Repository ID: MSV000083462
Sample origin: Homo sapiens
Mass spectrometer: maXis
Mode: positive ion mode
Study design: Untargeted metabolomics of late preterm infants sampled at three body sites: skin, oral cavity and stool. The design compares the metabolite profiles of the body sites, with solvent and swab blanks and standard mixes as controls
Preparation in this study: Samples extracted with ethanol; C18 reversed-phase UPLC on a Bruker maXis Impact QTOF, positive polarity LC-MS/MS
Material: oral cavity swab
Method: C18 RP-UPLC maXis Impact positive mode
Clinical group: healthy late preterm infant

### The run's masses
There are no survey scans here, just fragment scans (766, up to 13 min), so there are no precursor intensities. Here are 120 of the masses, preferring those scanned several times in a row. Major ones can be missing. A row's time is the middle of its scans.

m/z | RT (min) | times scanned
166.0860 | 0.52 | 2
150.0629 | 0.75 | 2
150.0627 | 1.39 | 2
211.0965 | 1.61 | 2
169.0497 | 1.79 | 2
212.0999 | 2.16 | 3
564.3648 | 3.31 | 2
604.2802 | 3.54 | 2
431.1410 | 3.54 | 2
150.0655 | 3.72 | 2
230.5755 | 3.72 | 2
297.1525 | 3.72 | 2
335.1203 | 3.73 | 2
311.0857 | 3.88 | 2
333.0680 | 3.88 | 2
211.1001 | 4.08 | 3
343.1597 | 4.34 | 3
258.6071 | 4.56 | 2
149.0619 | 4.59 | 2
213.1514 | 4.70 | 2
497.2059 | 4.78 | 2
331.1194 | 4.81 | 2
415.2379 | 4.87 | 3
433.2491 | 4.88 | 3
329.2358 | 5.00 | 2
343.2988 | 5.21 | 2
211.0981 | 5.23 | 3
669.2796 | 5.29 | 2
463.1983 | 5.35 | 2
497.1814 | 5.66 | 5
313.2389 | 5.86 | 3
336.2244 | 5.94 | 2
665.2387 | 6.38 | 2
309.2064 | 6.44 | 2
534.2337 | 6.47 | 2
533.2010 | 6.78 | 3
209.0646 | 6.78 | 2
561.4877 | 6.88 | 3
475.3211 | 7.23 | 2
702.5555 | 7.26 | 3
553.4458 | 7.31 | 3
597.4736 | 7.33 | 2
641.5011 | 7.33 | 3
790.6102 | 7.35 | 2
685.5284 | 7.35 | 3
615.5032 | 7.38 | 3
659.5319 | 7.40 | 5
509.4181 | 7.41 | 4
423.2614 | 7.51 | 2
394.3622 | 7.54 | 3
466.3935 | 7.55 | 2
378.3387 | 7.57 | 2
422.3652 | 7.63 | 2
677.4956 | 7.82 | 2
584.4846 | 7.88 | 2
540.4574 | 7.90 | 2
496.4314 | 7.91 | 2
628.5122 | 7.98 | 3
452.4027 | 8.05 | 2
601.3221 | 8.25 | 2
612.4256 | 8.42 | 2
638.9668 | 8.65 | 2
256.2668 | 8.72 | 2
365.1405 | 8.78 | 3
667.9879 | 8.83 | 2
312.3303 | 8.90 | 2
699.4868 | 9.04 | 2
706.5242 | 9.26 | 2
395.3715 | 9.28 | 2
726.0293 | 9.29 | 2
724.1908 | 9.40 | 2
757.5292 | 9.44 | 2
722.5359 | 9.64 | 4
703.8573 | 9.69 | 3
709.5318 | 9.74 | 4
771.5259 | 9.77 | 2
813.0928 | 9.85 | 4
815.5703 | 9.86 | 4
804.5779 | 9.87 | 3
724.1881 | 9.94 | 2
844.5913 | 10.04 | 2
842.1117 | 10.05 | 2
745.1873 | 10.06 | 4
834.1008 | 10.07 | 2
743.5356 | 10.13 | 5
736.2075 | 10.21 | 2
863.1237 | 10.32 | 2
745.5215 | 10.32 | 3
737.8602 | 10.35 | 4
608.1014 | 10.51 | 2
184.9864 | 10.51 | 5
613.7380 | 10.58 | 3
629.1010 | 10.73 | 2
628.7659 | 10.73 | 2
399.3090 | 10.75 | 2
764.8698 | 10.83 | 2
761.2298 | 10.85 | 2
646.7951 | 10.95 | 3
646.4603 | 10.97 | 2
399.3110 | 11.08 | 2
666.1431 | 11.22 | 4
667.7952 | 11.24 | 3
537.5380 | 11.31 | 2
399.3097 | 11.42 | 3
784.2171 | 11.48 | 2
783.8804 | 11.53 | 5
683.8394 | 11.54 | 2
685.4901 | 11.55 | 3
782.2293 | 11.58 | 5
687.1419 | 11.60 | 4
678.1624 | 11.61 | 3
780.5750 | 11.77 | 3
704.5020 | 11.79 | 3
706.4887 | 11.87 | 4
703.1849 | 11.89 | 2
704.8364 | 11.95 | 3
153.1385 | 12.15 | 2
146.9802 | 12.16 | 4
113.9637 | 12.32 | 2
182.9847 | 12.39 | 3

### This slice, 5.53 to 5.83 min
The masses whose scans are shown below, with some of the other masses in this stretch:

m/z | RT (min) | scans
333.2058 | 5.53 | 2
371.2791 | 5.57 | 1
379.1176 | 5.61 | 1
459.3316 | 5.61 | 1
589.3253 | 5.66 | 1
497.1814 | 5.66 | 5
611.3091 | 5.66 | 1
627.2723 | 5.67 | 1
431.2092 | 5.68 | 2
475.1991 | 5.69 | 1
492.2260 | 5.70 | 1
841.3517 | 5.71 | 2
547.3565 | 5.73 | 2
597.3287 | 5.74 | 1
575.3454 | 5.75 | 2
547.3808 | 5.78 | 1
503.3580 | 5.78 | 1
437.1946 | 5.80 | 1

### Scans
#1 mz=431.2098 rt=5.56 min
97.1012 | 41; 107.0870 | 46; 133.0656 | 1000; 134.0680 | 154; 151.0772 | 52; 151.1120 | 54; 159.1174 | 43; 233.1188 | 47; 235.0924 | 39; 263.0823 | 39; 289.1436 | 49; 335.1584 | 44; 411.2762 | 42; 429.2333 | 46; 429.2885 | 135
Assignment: Ion formula C24H31O7+; adduct and structure open. A better scan would help confirm this. (p = 0.91).
Fragment ions:
m/z 289.1436 C17H21O4+ (loss of C7H10O3)
m/z 233.1188 C14H17O3+ (loss of C10H14O4)
m/z 159.1174 C12H15+
m/z 151.1120 C10H15O+
m/z 151.0772 C9H11O2+
m/z 133.0656 C9H9O+
m/z 107.0870 C8H11+
m/z 97.1012 C7H13+

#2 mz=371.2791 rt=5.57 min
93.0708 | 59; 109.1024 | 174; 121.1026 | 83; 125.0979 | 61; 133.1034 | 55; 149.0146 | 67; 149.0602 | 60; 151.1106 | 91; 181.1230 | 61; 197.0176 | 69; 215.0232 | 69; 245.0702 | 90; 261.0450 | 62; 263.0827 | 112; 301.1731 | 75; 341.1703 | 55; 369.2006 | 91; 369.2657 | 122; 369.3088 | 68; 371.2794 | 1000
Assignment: Tentative composition C21H39O5+. A better scan would help confirm this.

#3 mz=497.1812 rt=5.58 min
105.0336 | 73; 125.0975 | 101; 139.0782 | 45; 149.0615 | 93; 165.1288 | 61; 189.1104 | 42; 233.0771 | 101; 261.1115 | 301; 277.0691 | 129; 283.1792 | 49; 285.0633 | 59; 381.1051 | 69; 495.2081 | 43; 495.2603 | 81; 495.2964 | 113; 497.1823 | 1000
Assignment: C25H30NaO9+; most likely C25H30O9 as [M+Na]+. No structure assigned. (p = 0.86). Likely class: Benzene and substituted derivatives. A better scan would help confirm this.
Fragment ions:
m/z 497.1823 C25H30NaO9+ (precursor)
m/z 285.0633 C12H13O8+
m/z 233.0771 C11H14NaO4+
m/z 189.1104 C9H17O4+
m/z 165.1288 C11H17O+
m/z 149.0615 C9H9O2+
m/z 125.0975 C8H13O+
m/z 105.0336 C7H5O+

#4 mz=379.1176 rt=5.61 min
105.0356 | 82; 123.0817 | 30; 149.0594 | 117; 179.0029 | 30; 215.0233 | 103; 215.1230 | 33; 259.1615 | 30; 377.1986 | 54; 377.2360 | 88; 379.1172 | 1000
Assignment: Tentative composition C20H20NaO6+. A better scan would help confirm this.

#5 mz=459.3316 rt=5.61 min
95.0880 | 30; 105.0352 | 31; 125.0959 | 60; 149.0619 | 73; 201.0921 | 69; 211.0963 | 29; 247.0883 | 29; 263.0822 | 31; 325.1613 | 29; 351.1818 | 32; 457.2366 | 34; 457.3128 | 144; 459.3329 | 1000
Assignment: Formula candidates: C25H47O7+ 0.27.

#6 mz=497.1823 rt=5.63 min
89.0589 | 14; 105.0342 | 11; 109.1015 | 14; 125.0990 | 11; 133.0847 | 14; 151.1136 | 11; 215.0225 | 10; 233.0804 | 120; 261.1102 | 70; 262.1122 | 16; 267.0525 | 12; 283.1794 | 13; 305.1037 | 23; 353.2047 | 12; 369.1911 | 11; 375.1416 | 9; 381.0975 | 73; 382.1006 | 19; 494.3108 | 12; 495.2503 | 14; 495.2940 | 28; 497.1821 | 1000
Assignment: C25H30NaO9+; most likely C25H30O9 as [M+Na]+. No structure assigned. (p = 0.83). Likely class: Benzene and substituted derivatives. A better scan would help confirm this.
Fragment ions:
m/z 497.1821 C25H30NaO9+ (precursor)
m/z 381.0975 C19H18NaO7+ (loss of C6H12O2)
m/z 267.0525 C12H11O7+
m/z 151.1136 C10H15O+
m/z 133.0847 C6H13O3+
m/z 109.1015 C8H13+
m/z 105.0342 C7H5O+
m/z 89.0589 C4H9O2+

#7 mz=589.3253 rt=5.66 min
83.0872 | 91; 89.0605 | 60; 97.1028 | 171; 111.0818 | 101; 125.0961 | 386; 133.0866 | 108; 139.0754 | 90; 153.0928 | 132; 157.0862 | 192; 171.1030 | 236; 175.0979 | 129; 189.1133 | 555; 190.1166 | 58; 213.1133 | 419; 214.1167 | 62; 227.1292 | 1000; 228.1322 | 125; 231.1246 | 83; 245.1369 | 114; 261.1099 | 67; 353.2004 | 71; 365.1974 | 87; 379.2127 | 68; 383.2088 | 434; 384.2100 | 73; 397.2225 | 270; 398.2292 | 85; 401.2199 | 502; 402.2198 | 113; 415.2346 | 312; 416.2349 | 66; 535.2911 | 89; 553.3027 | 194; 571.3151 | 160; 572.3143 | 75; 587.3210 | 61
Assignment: Tentative composition C29H49O12+.
Fragment ions:
m/z 571.3151 C29H47O11+ (loss of H2O)
m/z 553.3027 C29H45O10+ (loss of 2 H2O)
m/z 535.2911 C29H43O9+ (loss of 3 H2O)
m/z 415.2346 C21H35O8+ (loss of C8H14O4)
m/z 401.2199 C20H33O8+ (loss of C9H16O4)
m/z 397.2225 C21H33O7+ (loss of C8H16O5)
m/z 383.2088 C20H31O7+
m/z 379.2127 C21H31O6+
m/z 365.1974 C20H29O6+
m/z 353.2004 C19H29O6+
m/z 261.1099 C15H17O4+
m/z 245.1369 C12H21O5+
m/z 231.1246 C11H19O5+
m/z 227.1292 C12H19O4+
m/z 213.1133 C11H17O4+
m/z 189.1133 C9H17O4+
m/z 175.0979 C8H15O4+
m/z 171.1030 C9H15O3+
m/z 157.0862 C8H13O3+
m/z 153.0928 C9H13O2+
m/z 139.0754 C8H11O2+
m/z 133.0866 C6H13O3+
m/z 125.0961 C8H13O+
m/z 111.0818 C7H11O+
m/z 97.1028 C7H13+
m/z 89.0605 C4H9O2+
m/z 83.0872 C6H11+

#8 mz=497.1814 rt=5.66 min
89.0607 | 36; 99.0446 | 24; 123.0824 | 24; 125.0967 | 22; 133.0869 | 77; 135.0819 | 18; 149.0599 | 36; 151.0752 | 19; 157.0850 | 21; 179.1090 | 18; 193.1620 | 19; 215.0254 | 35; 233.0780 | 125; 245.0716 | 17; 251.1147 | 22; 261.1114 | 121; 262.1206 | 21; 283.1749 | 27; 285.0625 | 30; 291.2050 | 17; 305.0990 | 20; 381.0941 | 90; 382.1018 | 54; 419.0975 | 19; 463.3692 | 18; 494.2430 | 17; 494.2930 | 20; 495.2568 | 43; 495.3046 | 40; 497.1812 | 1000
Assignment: C25H30NaO9+; most likely C25H30O9 as [M+Na]+. No structure assigned. (p = 0.86). Likely class: Benzene and substituted derivatives. A better scan would help confirm this.
Fragment ions:
m/z 497.1812 C25H30NaO9+ (precursor)
m/z 381.0941 C19H18NaO7+ (loss of C6H12O2)
m/z 285.0625 C12H13O8+
m/z 251.1147 C10H19O7+
m/z 233.0780 C11H14NaO4+
m/z 179.1090 C11H15O2+
m/z 151.0752 C9H11O2+
m/z 149.0599 C9H9O2+
m/z 135.0819 C9H11O+
m/z 133.0869 C6H13O3+
m/z 125.0967 C8H13O+
m/z 123.0824 C8H11O+
m/z 99.0446 C5H7O2+
m/z 89.0607 C4H9O2+

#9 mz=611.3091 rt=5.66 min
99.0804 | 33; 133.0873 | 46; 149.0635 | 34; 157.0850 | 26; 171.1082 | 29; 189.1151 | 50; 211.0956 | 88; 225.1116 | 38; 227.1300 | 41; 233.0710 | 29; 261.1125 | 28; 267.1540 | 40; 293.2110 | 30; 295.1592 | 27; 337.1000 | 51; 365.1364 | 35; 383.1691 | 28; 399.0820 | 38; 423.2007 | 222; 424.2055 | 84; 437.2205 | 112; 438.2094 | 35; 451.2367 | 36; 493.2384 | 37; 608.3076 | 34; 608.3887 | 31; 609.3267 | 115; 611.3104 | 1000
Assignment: Tentative composition C29H48NaO12+.
Fragment ions:
m/z 611.3104 C29H48NaO12+ (precursor)
m/z 451.2367 C24H35O8+
m/z 227.1300 C12H19O4+
m/z 133.0873 C6H13O3+
m/z 99.0804 C6H11O+

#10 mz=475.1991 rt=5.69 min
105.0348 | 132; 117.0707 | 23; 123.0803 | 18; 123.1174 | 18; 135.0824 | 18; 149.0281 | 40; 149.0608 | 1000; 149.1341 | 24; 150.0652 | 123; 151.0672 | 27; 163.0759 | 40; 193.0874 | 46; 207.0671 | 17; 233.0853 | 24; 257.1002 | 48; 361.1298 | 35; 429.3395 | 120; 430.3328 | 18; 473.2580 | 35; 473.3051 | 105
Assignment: Elutes with scan 3, and together they fit one molecule, C25H30O9, as [M+Na]+ there and [M+H]+ here. The ion is then C25H31O9+.
Fragment ions:
m/z 257.1002 C12H17O6+
m/z 193.0874 C11H13O3+
m/z 149.0608 C9H9O2+
m/z 105.0348 C7H5O+

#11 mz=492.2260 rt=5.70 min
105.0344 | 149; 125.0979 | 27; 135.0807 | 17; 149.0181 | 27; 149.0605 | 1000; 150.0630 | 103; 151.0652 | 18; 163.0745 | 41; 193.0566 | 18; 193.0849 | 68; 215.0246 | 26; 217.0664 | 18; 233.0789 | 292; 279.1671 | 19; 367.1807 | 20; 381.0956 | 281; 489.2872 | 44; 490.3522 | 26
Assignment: Elutes with scan 3, and the two masses fit one molecule, C25H30O9, as [M+Na]+ there and [M+NH4]+ here. The ion is then C25H34NO9+.
Fragment ions:
m/z 233.0789 C13H13O4+
m/z 193.0849 C11H13O3+
m/z 163.0745 C10H11O2+
m/z 149.0605 C9H9O2+
m/z 105.0344 C7H5O+

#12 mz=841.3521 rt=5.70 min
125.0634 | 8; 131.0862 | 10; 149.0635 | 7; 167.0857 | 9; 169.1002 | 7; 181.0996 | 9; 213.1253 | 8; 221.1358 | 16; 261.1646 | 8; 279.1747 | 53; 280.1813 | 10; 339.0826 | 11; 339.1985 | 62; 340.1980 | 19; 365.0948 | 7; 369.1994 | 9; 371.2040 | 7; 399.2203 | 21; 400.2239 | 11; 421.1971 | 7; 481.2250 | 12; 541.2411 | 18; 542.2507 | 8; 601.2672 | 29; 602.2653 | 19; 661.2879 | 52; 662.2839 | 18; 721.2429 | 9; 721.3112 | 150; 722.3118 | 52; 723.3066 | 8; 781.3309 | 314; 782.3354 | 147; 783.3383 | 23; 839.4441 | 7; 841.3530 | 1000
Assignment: Mass differences fit C2H4O2 to 781.3309, C6H12O6 to 661.2879.

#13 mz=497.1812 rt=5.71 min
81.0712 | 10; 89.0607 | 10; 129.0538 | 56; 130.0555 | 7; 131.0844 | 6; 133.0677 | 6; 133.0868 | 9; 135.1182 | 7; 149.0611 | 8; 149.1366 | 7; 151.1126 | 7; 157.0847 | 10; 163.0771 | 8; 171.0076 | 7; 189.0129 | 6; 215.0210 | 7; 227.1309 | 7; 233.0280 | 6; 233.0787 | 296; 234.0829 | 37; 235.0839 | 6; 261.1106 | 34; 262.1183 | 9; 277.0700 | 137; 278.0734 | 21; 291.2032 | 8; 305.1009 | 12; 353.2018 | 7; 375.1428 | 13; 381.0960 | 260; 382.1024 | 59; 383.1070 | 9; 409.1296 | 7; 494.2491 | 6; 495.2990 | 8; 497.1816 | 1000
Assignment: C25H30NaO9+; most likely C25H30O9 as [M+Na]+. No structure assigned. (p = 0.86). Likely class: Benzene and substituted derivatives. A better scan would help confirm this.
Fragment ions:
m/z 497.1816 C25H30NaO9+ (precursor)
m/z 381.0960 C19H18NaO7+ (loss of C6H12O2)

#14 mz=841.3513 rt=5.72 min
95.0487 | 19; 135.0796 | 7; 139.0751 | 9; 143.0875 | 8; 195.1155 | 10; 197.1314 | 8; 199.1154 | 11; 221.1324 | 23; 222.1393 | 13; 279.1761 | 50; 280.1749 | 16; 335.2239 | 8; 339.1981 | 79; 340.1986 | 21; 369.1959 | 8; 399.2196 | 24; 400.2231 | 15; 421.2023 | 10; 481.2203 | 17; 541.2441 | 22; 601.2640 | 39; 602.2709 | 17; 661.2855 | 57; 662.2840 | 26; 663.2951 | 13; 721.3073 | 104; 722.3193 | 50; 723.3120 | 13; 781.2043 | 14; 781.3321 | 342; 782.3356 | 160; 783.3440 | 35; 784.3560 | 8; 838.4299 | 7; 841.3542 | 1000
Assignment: Mass differences fit C2H4O2 to 781.3321, C6H12O6 to 661.2855.

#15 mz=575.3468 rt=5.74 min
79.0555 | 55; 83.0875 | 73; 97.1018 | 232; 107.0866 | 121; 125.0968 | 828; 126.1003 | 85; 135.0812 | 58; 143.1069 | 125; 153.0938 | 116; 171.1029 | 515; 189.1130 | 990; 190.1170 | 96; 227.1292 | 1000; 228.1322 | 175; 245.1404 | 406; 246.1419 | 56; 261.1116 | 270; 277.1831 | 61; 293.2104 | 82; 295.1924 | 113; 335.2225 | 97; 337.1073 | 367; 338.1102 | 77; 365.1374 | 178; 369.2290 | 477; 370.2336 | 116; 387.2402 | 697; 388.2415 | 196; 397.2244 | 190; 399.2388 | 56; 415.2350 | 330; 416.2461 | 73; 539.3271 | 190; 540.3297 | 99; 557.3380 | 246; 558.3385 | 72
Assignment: Tentative composition C29H51O11+.
Fragment ions:
m/z 557.3380 C29H49O10+ (loss of H2O)
m/z 539.3271 C29H47O9+ (loss of 2 H2O)
m/z 415.2350 C21H35O8+ (loss of C8H16O3)
m/z 399.2388 C21H35O7+ (loss of C8H16O4)
m/z 397.2244 C21H33O7+ (loss of C8H18O4)
m/z 387.2402 C20H35O7+ (loss of C9H16O4)
m/z 369.2290 C20H33O6+
m/z 335.2225 C20H31O4+
m/z 295.1924 C17H27O4+
m/z 293.2104 C18H29O3+
m/z 277.1831 C17H25O3+
m/z 261.1116 C15H17O4+
m/z 245.1404 C12H21O5+
m/z 227.1292 C12H19O4+
m/z 189.1130 C9H17O4+
m/z 171.1029 C9H15O3+
m/z 143.1069 C8H15O2+
m/z 135.0812 C9H11O+
m/z 125.0968 C8H13O+
m/z 107.0866 C8H11+
m/z 97.1018 C7H13+
m/z 83.0875 C6H11+
m/z 79.0555 C6H7+

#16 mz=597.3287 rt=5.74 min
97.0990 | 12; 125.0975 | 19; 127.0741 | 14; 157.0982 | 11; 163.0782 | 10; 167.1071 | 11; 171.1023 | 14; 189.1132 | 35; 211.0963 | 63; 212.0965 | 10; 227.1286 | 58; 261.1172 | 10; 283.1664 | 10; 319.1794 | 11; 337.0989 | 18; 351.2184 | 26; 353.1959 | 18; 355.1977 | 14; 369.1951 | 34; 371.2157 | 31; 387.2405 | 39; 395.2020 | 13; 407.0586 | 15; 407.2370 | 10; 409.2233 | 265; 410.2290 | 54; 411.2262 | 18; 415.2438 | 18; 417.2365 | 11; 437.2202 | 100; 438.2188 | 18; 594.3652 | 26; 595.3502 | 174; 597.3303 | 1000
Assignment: Tentative composition C29H50NaO11+.
Fragment ions:
m/z 597.3303 C29H50NaO11+ (precursor)
m/z 437.2202 C21H34NaO8+ (loss of C8H16O3)
m/z 415.2438 C23H36NaO5+ (loss of C6H14O6)
m/z 395.2020 C19H32NaO7+
m/z 371.2157 C21H32NaO4+
m/z 369.1951 C19H29O7+
m/z 355.1977 C15H31O9+
m/z 319.1794 C15H27O7+
m/z 227.1286 C12H19O4+
m/z 189.1132 C9H17O4+
m/z 171.1023 C9H15O3+
m/z 167.1071 C10H15O2+
m/z 125.0975 C8H13O+

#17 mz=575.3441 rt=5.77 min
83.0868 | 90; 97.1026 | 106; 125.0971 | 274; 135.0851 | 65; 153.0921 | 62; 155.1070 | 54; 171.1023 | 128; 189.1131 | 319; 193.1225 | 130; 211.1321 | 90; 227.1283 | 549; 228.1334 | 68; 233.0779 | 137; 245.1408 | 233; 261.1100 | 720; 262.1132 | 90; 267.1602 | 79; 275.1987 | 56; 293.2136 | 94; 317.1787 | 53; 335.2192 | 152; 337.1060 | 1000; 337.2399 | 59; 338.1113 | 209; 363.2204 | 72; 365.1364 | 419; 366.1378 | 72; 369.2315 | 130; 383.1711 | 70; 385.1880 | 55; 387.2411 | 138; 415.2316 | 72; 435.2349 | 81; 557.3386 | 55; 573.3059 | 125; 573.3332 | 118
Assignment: Tentative composition C29H51O11+. A better scan would help confirm this. (p = 0.66).
Fragment ions:
m/z 557.3386 C29H49O10+ (loss of H2O)
m/z 415.2316 C21H35O8+ (loss of C8H16O3)
m/z 387.2411 C20H35O7+ (loss of C9H16O4)
m/z 385.1880 C19H29O8+ (loss of C10H22O3)
m/z 369.2315 C20H33O6+
m/z 337.2399 C20H33O4+
m/z 335.2192 C20H31O4+
m/z 293.2136 C18H29O3+
m/z 275.1987 C18H27O2+
m/z 267.1602 C15H23O4+
m/z 261.1100 C15H17O4+
m/z 245.1408 C12H21O5+
m/z 227.1283 C12H19O4+
m/z 211.1321 C12H19O3+
m/z 193.1225 C12H17O2+
m/z 189.1131 C9H17O4+
m/z 171.1023 C9H15O3+
m/z 155.1070 C9H15O2+
m/z 153.0921 C9H13O2+
m/z 125.0971 C8H13O+
m/z 97.1026 C7H13+
m/z 83.0868 C6H11+

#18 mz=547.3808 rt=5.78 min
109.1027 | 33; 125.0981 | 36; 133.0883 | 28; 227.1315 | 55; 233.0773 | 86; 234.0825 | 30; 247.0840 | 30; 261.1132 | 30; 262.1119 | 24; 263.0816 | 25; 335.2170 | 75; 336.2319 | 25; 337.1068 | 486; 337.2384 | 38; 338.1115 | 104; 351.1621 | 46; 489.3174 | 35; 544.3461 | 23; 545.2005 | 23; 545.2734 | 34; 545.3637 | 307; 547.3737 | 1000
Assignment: Fragments with one fitting formula: 125.0981 C8H13O+, 109.1027 C8H13+.

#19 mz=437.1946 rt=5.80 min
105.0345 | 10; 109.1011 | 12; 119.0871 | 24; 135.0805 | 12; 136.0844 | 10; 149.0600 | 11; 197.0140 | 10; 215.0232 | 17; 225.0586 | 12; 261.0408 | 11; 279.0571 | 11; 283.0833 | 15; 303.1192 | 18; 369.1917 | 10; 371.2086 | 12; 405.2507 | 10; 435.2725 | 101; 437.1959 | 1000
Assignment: Tentative composition C24H30NaO6+. A better scan would help confirm this.

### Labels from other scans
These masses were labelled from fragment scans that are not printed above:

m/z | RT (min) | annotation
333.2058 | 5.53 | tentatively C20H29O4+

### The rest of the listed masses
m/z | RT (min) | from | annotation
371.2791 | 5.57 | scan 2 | tentatively C21H39O5+
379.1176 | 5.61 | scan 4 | tentatively C20H20NaO6+
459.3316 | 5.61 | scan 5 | unlabelled
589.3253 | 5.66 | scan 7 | tentatively C29H49O12+
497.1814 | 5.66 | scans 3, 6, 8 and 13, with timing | probably [M+Na]+ of the molecule that gives 475.1991 (C25H30O9)
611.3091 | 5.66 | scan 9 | tentatively C29H48NaO12+
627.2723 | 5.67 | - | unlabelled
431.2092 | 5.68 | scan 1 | probably C24H31O7+
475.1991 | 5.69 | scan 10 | probably C25H30O9 [M+H]+
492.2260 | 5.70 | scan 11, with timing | probably [M+NH4]+ of the molecule that gives 475.1991 (C25H30O9)
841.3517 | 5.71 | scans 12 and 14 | unlabelled
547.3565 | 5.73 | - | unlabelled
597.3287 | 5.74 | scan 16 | tentatively C29H50NaO11+
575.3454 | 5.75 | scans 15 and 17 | tentatively C29H51O11+
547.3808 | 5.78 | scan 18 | unlabelled
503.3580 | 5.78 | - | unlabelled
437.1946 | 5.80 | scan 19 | tentatively C24H30NaO6+

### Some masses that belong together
- At 5.69 min, 3 masses probably come from one molecule, C25H30O9: 475.1991 [M+H]+, 497.1814 [M+Na]+ and 492.2260 [M+NH4]+.